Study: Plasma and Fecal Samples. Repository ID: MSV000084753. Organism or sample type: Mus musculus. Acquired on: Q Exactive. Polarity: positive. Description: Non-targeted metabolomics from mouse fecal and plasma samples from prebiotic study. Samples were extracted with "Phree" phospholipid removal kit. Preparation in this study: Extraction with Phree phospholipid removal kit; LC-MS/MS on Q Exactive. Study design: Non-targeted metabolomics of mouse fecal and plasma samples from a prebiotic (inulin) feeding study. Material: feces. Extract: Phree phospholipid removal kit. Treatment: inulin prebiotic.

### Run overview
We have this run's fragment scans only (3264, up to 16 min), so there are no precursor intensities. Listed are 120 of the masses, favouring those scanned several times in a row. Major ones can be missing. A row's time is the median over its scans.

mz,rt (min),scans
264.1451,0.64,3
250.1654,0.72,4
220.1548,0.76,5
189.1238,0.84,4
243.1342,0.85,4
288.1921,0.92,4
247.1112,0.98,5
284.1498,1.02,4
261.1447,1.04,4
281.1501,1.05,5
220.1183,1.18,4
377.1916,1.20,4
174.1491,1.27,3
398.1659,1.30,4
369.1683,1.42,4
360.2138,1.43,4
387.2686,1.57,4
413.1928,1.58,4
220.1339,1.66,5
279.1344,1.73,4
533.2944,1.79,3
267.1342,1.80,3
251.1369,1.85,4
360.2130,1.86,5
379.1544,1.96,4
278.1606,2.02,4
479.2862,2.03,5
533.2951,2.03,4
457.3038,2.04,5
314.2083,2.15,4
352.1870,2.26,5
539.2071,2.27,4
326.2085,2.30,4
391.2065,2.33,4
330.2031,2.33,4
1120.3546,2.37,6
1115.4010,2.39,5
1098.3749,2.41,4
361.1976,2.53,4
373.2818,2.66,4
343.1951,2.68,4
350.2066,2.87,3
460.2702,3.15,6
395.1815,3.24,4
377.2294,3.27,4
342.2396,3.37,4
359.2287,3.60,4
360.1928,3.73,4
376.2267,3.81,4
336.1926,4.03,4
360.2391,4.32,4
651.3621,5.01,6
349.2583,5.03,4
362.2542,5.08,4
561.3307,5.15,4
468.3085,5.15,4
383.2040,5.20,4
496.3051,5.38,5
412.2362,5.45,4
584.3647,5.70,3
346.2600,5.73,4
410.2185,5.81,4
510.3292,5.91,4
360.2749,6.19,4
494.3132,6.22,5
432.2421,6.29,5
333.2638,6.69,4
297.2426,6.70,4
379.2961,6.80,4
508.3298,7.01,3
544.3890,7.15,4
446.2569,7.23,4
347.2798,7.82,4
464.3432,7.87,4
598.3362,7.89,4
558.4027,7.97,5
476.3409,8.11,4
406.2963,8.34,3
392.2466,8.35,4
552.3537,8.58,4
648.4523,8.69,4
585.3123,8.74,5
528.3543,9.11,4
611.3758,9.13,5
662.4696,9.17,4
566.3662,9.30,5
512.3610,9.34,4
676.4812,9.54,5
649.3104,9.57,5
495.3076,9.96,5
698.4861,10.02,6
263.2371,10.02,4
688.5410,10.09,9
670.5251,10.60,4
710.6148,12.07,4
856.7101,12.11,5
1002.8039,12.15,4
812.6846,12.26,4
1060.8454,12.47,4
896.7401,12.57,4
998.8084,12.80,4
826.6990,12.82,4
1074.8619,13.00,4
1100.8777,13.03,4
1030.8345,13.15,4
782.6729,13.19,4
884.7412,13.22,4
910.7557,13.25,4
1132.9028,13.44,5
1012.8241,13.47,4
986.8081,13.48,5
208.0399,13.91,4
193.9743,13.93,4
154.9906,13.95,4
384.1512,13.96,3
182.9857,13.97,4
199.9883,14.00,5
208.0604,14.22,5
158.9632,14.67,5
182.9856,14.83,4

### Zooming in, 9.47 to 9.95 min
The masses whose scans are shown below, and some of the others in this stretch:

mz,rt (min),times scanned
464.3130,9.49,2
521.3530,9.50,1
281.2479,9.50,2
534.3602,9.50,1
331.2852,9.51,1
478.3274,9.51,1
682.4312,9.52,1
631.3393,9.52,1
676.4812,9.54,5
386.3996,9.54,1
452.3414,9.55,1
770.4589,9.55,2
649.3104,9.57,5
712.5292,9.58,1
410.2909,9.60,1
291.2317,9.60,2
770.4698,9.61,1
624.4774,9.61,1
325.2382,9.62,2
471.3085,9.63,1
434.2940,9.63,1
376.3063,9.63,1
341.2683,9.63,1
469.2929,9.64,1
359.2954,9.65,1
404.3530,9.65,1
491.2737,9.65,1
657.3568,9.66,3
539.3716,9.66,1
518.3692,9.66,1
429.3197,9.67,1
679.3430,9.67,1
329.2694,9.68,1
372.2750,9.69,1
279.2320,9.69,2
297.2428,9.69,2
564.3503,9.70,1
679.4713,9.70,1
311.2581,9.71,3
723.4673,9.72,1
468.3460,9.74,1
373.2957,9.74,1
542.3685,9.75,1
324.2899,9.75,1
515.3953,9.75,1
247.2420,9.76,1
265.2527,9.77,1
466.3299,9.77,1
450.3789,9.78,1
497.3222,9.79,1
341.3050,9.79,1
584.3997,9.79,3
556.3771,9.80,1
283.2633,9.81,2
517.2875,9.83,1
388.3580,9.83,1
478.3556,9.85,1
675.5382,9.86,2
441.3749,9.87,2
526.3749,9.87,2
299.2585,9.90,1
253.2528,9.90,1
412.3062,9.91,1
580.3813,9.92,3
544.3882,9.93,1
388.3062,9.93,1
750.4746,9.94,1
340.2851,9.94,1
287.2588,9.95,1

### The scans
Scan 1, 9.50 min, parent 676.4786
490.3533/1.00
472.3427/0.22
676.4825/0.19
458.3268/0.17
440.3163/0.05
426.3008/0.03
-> Ranked ion formulas (unconfirmed): C39H66NO8+, score 0.82; C31H72N3O8P2+, score 0.18. Top candidate: [M+H]+ of C39H65NO8. Assuming C39H66NO8+: assigned ions: 490.3533 C29H48NO5+, 472.3427 C29H46NO4+, 458.3268 C28H44NO4+, 440.3163 C28H42NO3+.

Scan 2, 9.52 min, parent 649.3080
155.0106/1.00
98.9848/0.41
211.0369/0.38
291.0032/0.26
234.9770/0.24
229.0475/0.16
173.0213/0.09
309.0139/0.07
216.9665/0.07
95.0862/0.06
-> Best ion formula, uncertain: C27H55O13P2+. Likely class: Glycerophospholipids.
Peak formulas, by exact mass: 309.0139 C6H15O10P2+ | 291.0032 C6H13O9P2+ | 234.9770 C3H9O8P2+ | 229.0475 C6H14O7P+ | 216.9665 C3H7O7P2+ | 211.0369 C6H12O6P+ | 173.0213 C3H10O6P+ | 155.0106 C3H8O5P+ | 98.9848 H4O4P+ | 95.0862 C7H11+

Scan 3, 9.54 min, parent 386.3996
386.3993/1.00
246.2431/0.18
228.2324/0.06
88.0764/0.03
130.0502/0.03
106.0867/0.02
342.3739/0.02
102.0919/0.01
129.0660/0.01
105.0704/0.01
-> Tentatively didecyl-bis(2-hydroxyethyl)azanium, CCCCCCCCCC[N+](CCO)(CCO)CCCCCCCCCC or a related isomer (C24H52NO2, [M]+). Likely class: Organonitrogen compounds.
Peak formulas, by exact mass: 386.3993 C24H52NO2+ (precursor) | 342.3739 C22H48NO+ loss of C2H4O | 246.2431 C14H32NO2+ | 228.2324 C14H30NO+ | 106.0867 C4H12NO2+ | 102.0919 C5H12NO+ | 88.0764 C4H10NO+

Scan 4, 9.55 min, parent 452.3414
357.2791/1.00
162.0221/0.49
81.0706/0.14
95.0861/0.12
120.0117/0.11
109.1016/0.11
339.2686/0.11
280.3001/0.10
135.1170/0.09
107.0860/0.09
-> By mass alone: 135.1170 C10H15+, 109.1016 C8H13+, 107.0860 C8H11+, 95.0861 C7H11+, 81.0706 C6H9+.

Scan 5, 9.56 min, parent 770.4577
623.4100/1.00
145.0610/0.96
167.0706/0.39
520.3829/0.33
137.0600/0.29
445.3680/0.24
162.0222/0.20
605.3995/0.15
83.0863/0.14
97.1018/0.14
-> By mass alone: 145.0610 C5H9N2O3+, 97.1018 C7H13+, 83.0863 C6H11+.

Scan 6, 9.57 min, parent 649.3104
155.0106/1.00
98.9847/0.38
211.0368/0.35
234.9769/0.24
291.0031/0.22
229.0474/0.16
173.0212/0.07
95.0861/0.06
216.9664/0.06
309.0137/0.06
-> Best ion formula, uncertain: C27H55O13P2+. Likely class: Glycerophospholipids.
Peak formulas, by exact mass: 309.0137 C6H15O10P2+ | 291.0031 C6H13O9P2+ | 234.9769 C3H9O8P2+ | 229.0474 C6H14O7P+ | 216.9664 C3H7O7P2+ | 211.0368 C6H12O6P+ | 173.0212 C3H10O6P+ | 155.0106 C3H8O5P+ | 98.9847 H4O4P+ | 95.0861 C7H11+

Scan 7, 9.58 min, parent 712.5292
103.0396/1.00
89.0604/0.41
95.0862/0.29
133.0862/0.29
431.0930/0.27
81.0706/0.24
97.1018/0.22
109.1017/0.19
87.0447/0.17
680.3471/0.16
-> By mass alone: 109.1017 C8H13+, 103.0396 C4H7O3+, 97.1018 C7H13+, 95.0862 C7H11+, 89.0604 C4H9O2+, 87.0447 C4H7O2+, 81.0706 C6H9+. Often a marker: 89.0604 (polyethylene glycol unit); isomers are possible.

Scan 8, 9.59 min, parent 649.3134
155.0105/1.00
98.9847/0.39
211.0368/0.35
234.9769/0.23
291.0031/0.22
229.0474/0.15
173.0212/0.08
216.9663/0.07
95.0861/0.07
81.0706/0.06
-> Best ion formula, uncertain: C27H55O13P2+. Likely class: Glycerophospholipids.
Peak formulas, by exact mass: 291.0031 C6H13O9P2+ | 234.9769 C3H9O8P2+ | 229.0474 C6H14O7P+ | 216.9663 C3H7O7P2+ | 211.0368 C6H12O6P+ | 173.0212 C3H10O6P+ | 155.0105 C3H8O5P+ | 98.9847 H4O4P+ | 95.0861 C7H11+ | 81.0706 C6H9+

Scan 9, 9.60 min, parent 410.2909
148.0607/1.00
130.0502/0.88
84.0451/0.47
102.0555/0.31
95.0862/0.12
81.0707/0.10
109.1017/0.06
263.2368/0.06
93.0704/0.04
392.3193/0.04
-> C23H40NO5+; most likely C23H39NO5 as [M+H]+. No structure assigned. Likely class: Carboxylic acids and derivatives.
Peak formulas, by exact mass: 263.2368 C18H31O+ | 148.0607 C5H10NO4+ | 130.0502 C5H8NO3+ | 109.1017 C8H13+ | 102.0555 C4H8NO2+ | 95.0862 C7H11+ | 93.0704 C7H9+ | 84.0451 C4H6NO+ | 81.0707 C6H9+

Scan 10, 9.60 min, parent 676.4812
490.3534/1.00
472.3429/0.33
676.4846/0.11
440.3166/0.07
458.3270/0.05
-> Ranked ion formulas (unconfirmed): C39H66NO8+, score 0.32.

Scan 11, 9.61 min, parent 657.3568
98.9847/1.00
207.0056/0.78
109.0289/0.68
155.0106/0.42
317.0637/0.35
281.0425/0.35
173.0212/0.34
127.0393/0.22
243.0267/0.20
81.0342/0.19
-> By mass alone: 109.0289 C6H5O2+, 81.0342 C5H5O+. Ranked ion formulas (unconfirmed): C37H54O8P+, score 0.44.

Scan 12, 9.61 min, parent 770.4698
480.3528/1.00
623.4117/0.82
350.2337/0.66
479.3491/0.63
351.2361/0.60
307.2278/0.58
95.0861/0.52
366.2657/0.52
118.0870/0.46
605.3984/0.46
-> By mass alone: 118.0870 C5H12NO2+, 95.0861 C7H11+.

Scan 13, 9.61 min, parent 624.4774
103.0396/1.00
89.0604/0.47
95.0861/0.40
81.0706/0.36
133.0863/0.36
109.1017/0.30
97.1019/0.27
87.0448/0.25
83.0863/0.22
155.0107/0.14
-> By mass alone: 109.1017 C8H13+, 103.0396 C4H7O3+, 97.1019 C7H13+, 95.0861 C7H11+, 89.0604 C4H9O2+, 87.0448 C4H7O2+, 83.0863 C6H11+, 81.0706 C6H9+. Often a marker: 89.0604 (polyethylene glycol unit); isomers are possible.

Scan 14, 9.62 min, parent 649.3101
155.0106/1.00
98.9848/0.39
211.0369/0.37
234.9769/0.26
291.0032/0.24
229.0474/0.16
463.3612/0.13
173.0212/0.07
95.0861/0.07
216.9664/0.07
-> Best ion formula, uncertain: C27H55O13P2+. Likely class: Glycerophospholipids.
Peak formulas, by exact mass: 291.0032 C6H13O9P2+ | 234.9769 C3H9O8P2+ | 229.0474 C6H14O7P+ | 216.9664 C3H7O7P2+ | 211.0369 C6H12O6P+ | 173.0212 C3H10O6P+ | 155.0106 C3H8O5P+ | 98.9848 H4O4P+ | 95.0861 C7H11+

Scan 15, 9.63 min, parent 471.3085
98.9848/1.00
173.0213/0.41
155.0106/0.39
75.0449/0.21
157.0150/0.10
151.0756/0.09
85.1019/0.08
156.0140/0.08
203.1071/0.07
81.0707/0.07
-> A weak lead: LPG O-16:0, C22H47O8P, [M+H]+.
Peak formulas, by exact mass: 203.1071 C13H15O2+ | 173.0213 C3H10O6P+ | 155.0106 C3H8O5P+ | 151.0756 C9H11O2+ | 98.9848 H4O4P+ | 85.1019 C6H13+ | 81.0707 C6H9+ | 75.0449 C3H7O2+

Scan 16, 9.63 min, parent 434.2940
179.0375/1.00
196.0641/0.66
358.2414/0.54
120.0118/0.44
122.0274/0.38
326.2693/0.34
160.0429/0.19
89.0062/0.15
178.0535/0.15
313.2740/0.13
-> Tentatively CCCCCCCCCCCCCCCC(=O)NC(CSCC(O)CO)C(=O)O or a related isomer (C22H43NO5S, [M+H]+). Likely class: Carboxylic acids and derivatives.
Peak formulas, by exact mass: 358.2414 C19H36NO3S+ loss of C3H8O2 | 326.2693 C19H36NO3+ | 313.2740 C19H37O3+ | 196.0641 C6H14NO4S+ | 179.0375 C6H11O4S+ | 178.0535 C6H12NO3S+ | 160.0429 C6H10NO2S+ | 122.0274 C3H8NO2S+ | 120.0118 C3H6NO2S+ | 89.0062 C3H5OS+

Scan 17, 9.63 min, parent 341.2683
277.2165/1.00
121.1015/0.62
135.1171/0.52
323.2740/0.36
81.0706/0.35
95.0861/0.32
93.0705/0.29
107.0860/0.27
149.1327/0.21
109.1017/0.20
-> C20H37O4+; most likely C20H36O4 as [M+H]+. No structure assigned. Likely class: Fatty Acyls.
Peak formulas, by exact mass: 277.2165 C18H29O2+ | 149.1327 C11H17+ | 135.1171 C10H15+ | 121.1015 C9H13+ | 109.1017 C8H13+ | 107.0860 C8H11+ | 95.0861 C7H11+ | 93.0705 C7H9+ | 81.0706 C6H9+
Structure candidates for C20H36O4 [M+H]+, most likely first: dimethyl (E)-octadec-9-enedioate, COC(=O)CCCCCCCC=CCCCCCCCC(=O)OC (0.35) | other (0.65)

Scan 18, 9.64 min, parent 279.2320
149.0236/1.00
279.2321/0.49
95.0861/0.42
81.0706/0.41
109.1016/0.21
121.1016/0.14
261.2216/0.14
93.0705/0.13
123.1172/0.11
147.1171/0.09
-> Ion formula C18H31O2+; adduct and structure open. Likely class: Fatty Acyls.
Peak formulas, by exact mass: 279.2321 C18H31O2+ (precursor) | 261.2216 C18H29O+ loss of H2O | 147.1171 C11H15+ | 123.1172 C9H15+ | 121.1016 C9H13+ | 109.1016 C8H13+ | 95.0861 C7H11+ | 93.0705 C7H9+ | 81.0706 C6H9+

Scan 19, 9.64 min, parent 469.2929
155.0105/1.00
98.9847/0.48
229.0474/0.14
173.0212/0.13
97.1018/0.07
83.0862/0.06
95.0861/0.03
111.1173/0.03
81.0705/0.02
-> [M+H]+ of LPG O-16:1, C22H45O8P.
Peak formulas, by exact mass: 229.0474 C6H14O7P+ | 173.0212 C3H10O6P+ | 155.0105 C3H8O5P+ | 98.9847 H4O4P+ | 97.1018 C7H13+ | 83.0862 C6H11+

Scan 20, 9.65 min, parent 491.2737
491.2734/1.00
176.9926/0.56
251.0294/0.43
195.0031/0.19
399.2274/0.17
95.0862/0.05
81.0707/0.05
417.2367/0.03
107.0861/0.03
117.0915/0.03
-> Elutes with scan 19, and together they fit one molecule, C22H45O8P, as [M+H]+ there and [M+Na]+ here. Likely the lipid LPG O-16:1 (C22H45O8P, [M+Na]+).
Peak formulas, by exact mass: 491.2734 C22H45NaO8P+ (precursor) | 417.2367 C19H39NaO6P+ loss of C3H6O2 | 399.2274 C19H37NaO5P+ loss of C3H8O3 | 251.0294 C6H13NaO7P+ | 195.0031 C3H9NaO6P+ | 176.9926 C3H7NaO5P+ | 117.0915 C6H13O2+ | 107.0861 C8H11+ | 95.0862 C7H11+ | 81.0707 C6H9+

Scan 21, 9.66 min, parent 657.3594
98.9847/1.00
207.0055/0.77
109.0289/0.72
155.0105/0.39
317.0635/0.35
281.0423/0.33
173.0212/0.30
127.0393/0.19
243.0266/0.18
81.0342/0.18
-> By mass alone: 109.0289 C6H5O2+, 81.0342 C5H5O+. Ranked ion formulas (unconfirmed): C35H54NaO10+, score 0.13.

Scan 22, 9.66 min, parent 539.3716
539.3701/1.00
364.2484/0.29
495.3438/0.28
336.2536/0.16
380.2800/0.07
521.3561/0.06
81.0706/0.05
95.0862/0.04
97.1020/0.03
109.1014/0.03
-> By mass alone: 109.1014 C8H13+, 97.1020 C7H13+, 95.0862 C7H11+, 81.0706 C6H9+. Ranked ion formulas (unconfirmed): C29H51N2O7+, score 0.46.

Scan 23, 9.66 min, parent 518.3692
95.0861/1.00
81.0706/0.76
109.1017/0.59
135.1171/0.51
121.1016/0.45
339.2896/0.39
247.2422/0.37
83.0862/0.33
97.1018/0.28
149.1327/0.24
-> Best ion formula, uncertain: C27H52NO8+. Another ion of the same compound would help confirm this.
Peak formulas, by exact mass: 339.2896 C21H39O3+ | 247.2422 C18H31+ | 149.1327 C11H17+ | 135.1171 C10H15+ | 121.1016 C9H13+ | 109.1017 C8H13+ | 97.1018 C7H13+ | 95.0861 C7H11+ | 83.0862 C6H11+ | 81.0706 C6H9+

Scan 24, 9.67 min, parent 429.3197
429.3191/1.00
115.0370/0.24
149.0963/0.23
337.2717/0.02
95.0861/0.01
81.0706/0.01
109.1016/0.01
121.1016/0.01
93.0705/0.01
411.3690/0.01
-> C22H46NaO6+; most likely C22H46O6 as [M+Na]+. No structure assigned.
Peak formulas, by exact mass: 429.3191 C22H46NaO6+ (precursor) | 337.2717 C19H38NaO3+ loss of C3H8O3 | 149.0963 C10H13O+ | 115.0370 C3H8NaO3+ | 95.0861 C7H11+ | 81.0706 C6H9+

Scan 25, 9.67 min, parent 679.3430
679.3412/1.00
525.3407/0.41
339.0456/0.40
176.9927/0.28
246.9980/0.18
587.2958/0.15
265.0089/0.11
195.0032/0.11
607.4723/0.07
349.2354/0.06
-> Best ion formula, uncertain: C30H57NaO13P+.
Peak formulas, by exact mass: 679.3412 C30H57NaO13P+ (precursor) | 587.2958 C27H49NaO10P+ loss of C3H8O3 | 349.2354 C19H34NaO4+ | 265.0089 C6H11NaO8P+ | 246.9980 C6H9NaO7P+ | 195.0032 C3H9NaO6P+ | 176.9927 C3H7NaO5P+

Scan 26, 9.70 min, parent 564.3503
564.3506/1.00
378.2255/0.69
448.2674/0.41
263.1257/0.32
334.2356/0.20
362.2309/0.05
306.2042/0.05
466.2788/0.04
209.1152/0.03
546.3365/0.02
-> Ranked ion formulas (unconfirmed): C29H51NNaO8+, score 0.20.

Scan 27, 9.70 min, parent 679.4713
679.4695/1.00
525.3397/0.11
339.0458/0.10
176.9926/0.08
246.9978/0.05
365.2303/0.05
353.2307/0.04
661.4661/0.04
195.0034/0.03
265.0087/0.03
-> Best ion formula, uncertain: C44H64NaO4+. Another ion of the same compound would help confirm this.

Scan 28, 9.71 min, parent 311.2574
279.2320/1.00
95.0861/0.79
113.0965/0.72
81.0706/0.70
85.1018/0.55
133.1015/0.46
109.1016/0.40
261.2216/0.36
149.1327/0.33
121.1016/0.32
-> A weak lead: FA 18:2;O methyl ester, C19H34O3, [M+H]+.
Peak formulas, by exact mass: 279.2320 C18H31O2+ loss of CH4O | 261.2216 C18H29O+ | 149.1327 C11H17+ | 133.1015 C10H13+ | 121.1016 C9H13+ | 113.0965 C7H13O+ | 109.1016 C8H13+ | 95.0861 C7H11+ | 85.1018 C6H13+ | 81.0706 C6H9+

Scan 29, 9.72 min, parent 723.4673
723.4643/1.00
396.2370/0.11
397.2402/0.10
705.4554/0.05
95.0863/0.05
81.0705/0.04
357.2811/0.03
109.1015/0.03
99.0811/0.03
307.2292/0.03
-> Mass differences fit H2O to 705.4554. By mass alone: 109.1015 C8H13+, 99.0811 C6H11O+, 95.0863 C7H11+, 81.0705 C6H9+. Ranked ion formulas (unconfirmed): C38H68NaO11+, score 0.16; C35H67N2O13+, score 0.10.

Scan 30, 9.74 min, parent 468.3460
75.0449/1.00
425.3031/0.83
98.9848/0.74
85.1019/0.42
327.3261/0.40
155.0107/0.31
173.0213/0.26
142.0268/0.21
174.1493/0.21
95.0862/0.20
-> A weak lead: LPE O-18:0, C23H50NO6P, [M+H]+.
Peak formulas, by exact mass: 425.3031 C21H46O6P+ loss of C2H5N | 327.3261 C21H43O2+ | 174.1493 C9H20NO2+ | 173.0213 C3H10O6P+ | 155.0107 C3H8O5P+ | 142.0268 C2H9NO4P+ | 98.9848 H4O4P+ | 95.0862 C7H11+ | 85.1019 C6H13+ | 75.0449 C3H7O2+

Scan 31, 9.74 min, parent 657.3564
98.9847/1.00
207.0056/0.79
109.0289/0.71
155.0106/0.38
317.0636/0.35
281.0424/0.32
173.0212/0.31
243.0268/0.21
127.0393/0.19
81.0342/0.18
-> By mass alone: 109.0289 C6H5O2+, 81.0342 C5H5O+. Ranked ion formulas (unconfirmed): C37H54O8P+, score 0.43.

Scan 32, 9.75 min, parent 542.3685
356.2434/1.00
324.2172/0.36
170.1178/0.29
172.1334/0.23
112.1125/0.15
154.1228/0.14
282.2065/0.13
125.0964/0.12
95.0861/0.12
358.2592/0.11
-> Ranked ion formulas (unconfirmed): C29H52NO8+, score 0.66. Assuming C29H52NO8+: assigned ions: 358.2592 C19H36NO5+, 356.2434 C19H34NO5+, 324.2172 C18H30NO4+, 282.2065 C16H28NO3+, 172.1334 C9H18NO2+, 170.1178 C9H16NO2+, 154.1228 C9H16NO+, 125.0964 C8H13O+, 112.1125 C7H14N+, 95.0861 C7H11+.

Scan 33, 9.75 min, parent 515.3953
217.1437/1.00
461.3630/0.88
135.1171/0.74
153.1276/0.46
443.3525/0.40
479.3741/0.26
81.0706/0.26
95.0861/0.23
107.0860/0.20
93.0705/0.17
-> Mass differences fit 2 H2O to 479.3741, 3 H2O to 461.3630. Ranked ion formulas (unconfirmed): C29H55O7+, score 0.81. Top candidate: [M+H]+ of C29H54O7. Assuming C29H55O7+: fragment formulas: 479.3741 C29H51O5+, 461.3630 C29H49O4+, 443.3525 C29H47O3+, 217.1437 C11H21O4+, 153.1276 C10H17O+, 135.1171 C10H15+, 107.0860 C8H11+, 95.0861 C7H11+, 93.0705 C7H9+, 81.0706 C6H9+.

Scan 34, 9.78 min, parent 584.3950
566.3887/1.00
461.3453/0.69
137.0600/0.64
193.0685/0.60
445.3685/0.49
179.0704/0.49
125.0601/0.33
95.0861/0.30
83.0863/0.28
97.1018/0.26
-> By mass alone: 97.1018 C7H13+, 95.0861 C7H11+, 83.0863 C6H11+.

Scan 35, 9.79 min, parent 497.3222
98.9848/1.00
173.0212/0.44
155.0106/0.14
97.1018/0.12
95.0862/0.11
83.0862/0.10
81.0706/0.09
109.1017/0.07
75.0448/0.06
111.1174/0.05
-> A weak lead: LPG O-18:1, C24H49O8P, [M+H]+.
Peak formulas, by exact mass: 173.0212 C3H10O6P+ | 155.0106 C3H8O5P+ | 111.1174 C8H15+ | 109.1017 C8H13+ | 98.9848 H4O4P+ | 97.1018 C7H13+ | 95.0862 C7H11+ | 83.0862 C6H11+ | 81.0706 C6H9+ | 75.0448 C3H7O2+

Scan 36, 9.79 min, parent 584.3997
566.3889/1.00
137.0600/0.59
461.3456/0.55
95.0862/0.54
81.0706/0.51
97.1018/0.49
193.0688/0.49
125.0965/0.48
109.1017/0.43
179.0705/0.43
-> Mass differences fit H2O to 566.3889. By mass alone: 109.1017 C8H13+, 97.1018 C7H13+, 95.0862 C7H11+, 81.0706 C6H9+. Ranked ion formulas (unconfirmed): C32H58NO6S+, score 0.33.

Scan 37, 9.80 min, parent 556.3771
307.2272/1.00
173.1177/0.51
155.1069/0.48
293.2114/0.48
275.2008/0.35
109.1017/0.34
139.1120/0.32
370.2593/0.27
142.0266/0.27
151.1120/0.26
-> Ranked ion formulas (unconfirmed): C30H55NO6P+, score 0.56. Top candidate: [M+H]+ of C30H54NO6P. Assuming C30H55NO6P+: fragments: 307.2272 C19H31O3+, 293.2114 C18H29O3+, 275.2008 C18H27O2+, 173.1177 C9H17O3+, 155.1069 C9H15O2+, 151.1120 C10H15O+, 142.0266 C2H9NO4P+, 139.1120 C9H15O+, 109.1017 C8H13+.

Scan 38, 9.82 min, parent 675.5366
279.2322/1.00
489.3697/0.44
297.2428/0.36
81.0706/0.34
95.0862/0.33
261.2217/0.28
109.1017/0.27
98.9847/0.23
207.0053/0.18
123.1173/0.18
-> Best ion formula, uncertain: C33H75N2O11+. Another ion of the same compound would help confirm this.
Peak formulas, by exact mass: 297.2428 C18H33O3+ | 279.2322 C18H31O2+ | 261.2217 C18H29O+ | 123.1173 C9H15+ | 109.1017 C8H13+ | 95.0862 C7H11+ | 81.0706 C6H9+

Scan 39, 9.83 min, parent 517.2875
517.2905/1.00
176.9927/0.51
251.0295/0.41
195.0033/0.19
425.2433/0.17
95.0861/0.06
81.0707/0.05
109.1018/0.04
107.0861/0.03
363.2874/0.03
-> A weak lead: LPG O-18:2, C24H47O8P, [M+Na]+.
Peak formulas, by exact mass: 517.2905 C24H47NaO8P+ (precursor) | 425.2433 C21H39NaO5P+ loss of C3H8O3 | 363.2874 C21H40NaO3+ | 251.0295 C6H13NaO7P+ | 195.0033 C3H9NaO6P+ | 176.9927 C3H7NaO5P+ | 109.1018 C8H13+ | 107.0861 C8H11+ | 95.0861 C7H11+ | 81.0707 C6H9+

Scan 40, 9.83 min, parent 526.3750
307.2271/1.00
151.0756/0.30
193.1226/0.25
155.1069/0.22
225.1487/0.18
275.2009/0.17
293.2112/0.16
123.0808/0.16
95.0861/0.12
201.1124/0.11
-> Best ion formula, uncertain: C29H52NO7+. This scan alone may not settle the call.
Peak formulas, by exact mass: 307.2271 C19H31O3+ | 293.2112 C18H29O3+ | 275.2009 C18H27O2+ | 225.1487 C13H21O3+ | 201.1124 C10H17O4+ | 193.1226 C12H17O2+ | 155.1069 C9H15O2+ | 151.0756 C9H11O2+ | 123.0808 C8H11O+ | 95.0861 C7H11+

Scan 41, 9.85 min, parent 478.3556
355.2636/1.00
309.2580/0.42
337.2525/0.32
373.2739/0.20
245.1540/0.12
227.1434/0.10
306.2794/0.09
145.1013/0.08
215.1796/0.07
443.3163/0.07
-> Ion formula C28H48NO5+; adduct and structure open. Much of the strong signal is not assigned to this ion.

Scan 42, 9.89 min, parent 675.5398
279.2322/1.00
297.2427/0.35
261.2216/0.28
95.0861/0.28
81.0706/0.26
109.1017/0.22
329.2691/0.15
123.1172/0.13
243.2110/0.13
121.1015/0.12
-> Ranked ion formulas (unconfirmed): C38H75O9+, score 0.75. Top candidate: [M+H]+ of C38H74O9. Assuming C38H75O9+: peaks explained: 329.2691 C19H37O4+, 297.2427 C18H33O3+, 279.2322 C18H31O2+, 261.2216 C18H29O+, 243.2110 C18H27+, 123.1172 C9H15+, 121.1015 C9H13+, 109.1017 C8H13+, 95.0861 C7H11+, 81.0706 C6H9+.

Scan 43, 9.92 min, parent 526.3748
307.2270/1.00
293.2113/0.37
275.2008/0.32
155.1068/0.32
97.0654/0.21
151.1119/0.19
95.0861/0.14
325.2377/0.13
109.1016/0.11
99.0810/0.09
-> Best ion formula, uncertain: C29H52NO7+.
Peak formulas, by exact mass: 325.2377 C19H33O4+ | 307.2270 C19H31O3+ | 293.2113 C18H29O3+ | 275.2008 C18H27O2+ | 155.1068 C9H15O2+ | 151.1119 C10H15O+ | 109.1016 C8H13+ | 99.0810 C6H11O+ | 97.0654 C6H9O+ | 95.0861 C7H11+

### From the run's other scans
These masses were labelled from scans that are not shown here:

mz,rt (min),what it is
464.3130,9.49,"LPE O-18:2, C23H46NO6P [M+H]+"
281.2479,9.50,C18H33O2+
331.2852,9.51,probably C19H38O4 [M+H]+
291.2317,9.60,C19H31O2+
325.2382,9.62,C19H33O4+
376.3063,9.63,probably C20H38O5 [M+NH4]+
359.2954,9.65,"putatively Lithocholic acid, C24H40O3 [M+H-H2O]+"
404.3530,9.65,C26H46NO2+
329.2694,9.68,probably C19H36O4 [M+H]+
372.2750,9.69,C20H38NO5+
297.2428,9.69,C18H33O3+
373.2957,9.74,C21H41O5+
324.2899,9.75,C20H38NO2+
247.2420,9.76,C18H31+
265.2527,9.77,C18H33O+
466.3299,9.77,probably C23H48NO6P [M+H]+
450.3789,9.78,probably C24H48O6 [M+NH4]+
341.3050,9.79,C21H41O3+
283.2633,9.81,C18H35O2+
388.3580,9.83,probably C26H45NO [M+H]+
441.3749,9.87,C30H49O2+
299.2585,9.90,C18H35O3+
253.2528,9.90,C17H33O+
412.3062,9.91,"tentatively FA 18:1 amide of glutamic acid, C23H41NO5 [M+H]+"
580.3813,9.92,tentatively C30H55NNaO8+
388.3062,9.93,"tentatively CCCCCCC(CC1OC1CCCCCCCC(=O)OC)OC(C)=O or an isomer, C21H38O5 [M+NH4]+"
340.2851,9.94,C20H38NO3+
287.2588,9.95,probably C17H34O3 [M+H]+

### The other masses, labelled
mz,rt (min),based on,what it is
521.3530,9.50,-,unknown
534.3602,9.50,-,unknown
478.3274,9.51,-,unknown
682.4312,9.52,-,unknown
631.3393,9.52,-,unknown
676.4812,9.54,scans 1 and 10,unknown
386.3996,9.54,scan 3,"tentatively didecyl-bis(2-hydroxyethyl)azanium or an isomer, C24H52NO2 [M]+, usually a lab contaminant"
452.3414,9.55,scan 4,unknown
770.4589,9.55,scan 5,unknown
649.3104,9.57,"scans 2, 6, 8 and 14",tentatively C27H55O13P2+
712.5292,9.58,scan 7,unknown
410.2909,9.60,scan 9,probably C23H39NO5 [M+H]+
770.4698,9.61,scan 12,unknown
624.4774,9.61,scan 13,unknown
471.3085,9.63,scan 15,"tentatively LPG O-16:0, C22H47O8P [M+H]+"
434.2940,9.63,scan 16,"tentatively CCCCCCCCCCCCCCCC(=O)NC(CSCC(O)CO)C(=O)O or an isomer, C22H43NO5S [M+H]+"
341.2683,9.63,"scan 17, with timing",probably [M+H-H2O]+ of the molecule that gives 376.3063 (C20H38O5)
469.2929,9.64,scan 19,"LPG O-16:1, C22H45O8P [M+H]+"
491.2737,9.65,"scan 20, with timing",probably [M+Na]+ of the molecule that gives 469.2929 (LPG O-16:1)
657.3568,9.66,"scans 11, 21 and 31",unknown
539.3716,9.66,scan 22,unknown
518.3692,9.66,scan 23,tentatively C27H52NO8+
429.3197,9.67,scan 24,probably C22H46O6 [M+Na]+
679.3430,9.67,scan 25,tentatively C30H57NaO13P+
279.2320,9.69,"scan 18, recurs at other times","C18H31O2+ (perhaps background, or a peak's tail)"
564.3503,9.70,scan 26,unknown
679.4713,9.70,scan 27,tentatively C44H64NaO4+
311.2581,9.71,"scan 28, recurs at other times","tentatively FA 18:2;O methyl ester, C19H34O3 [M+H]+ (perhaps background, or a peak's tail)"
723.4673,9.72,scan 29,unknown
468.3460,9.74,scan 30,"tentatively LPE O-18:0, C23H50NO6P [M+H]+"
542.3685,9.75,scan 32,unknown
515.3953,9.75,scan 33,unknown
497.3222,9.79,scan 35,"tentatively LPG O-18:1, C24H49O8P [M+H]+"
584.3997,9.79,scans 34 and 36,unknown
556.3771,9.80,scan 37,unknown
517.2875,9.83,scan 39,"tentatively LPG O-18:2, C24H47O8P [M+Na]+"
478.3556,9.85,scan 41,probably C28H48NO5+ (the spectrum may be mixed)
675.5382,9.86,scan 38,tentatively C33H75N2O11+
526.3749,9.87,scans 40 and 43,tentatively C29H52NO7+
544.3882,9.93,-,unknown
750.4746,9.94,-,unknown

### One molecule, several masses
- At 9.63 min, 2 masses probably come from one molecule, C20H38O5: 376.3063 [M+NH4]+ and 341.2683 [M+H-H2O]+.
- At 9.64 min, 2 masses probably come from one molecule, LPG O-16:1 (C22H45O8P): 469.2929 [M+H]+ and 491.2737 [M+Na]+.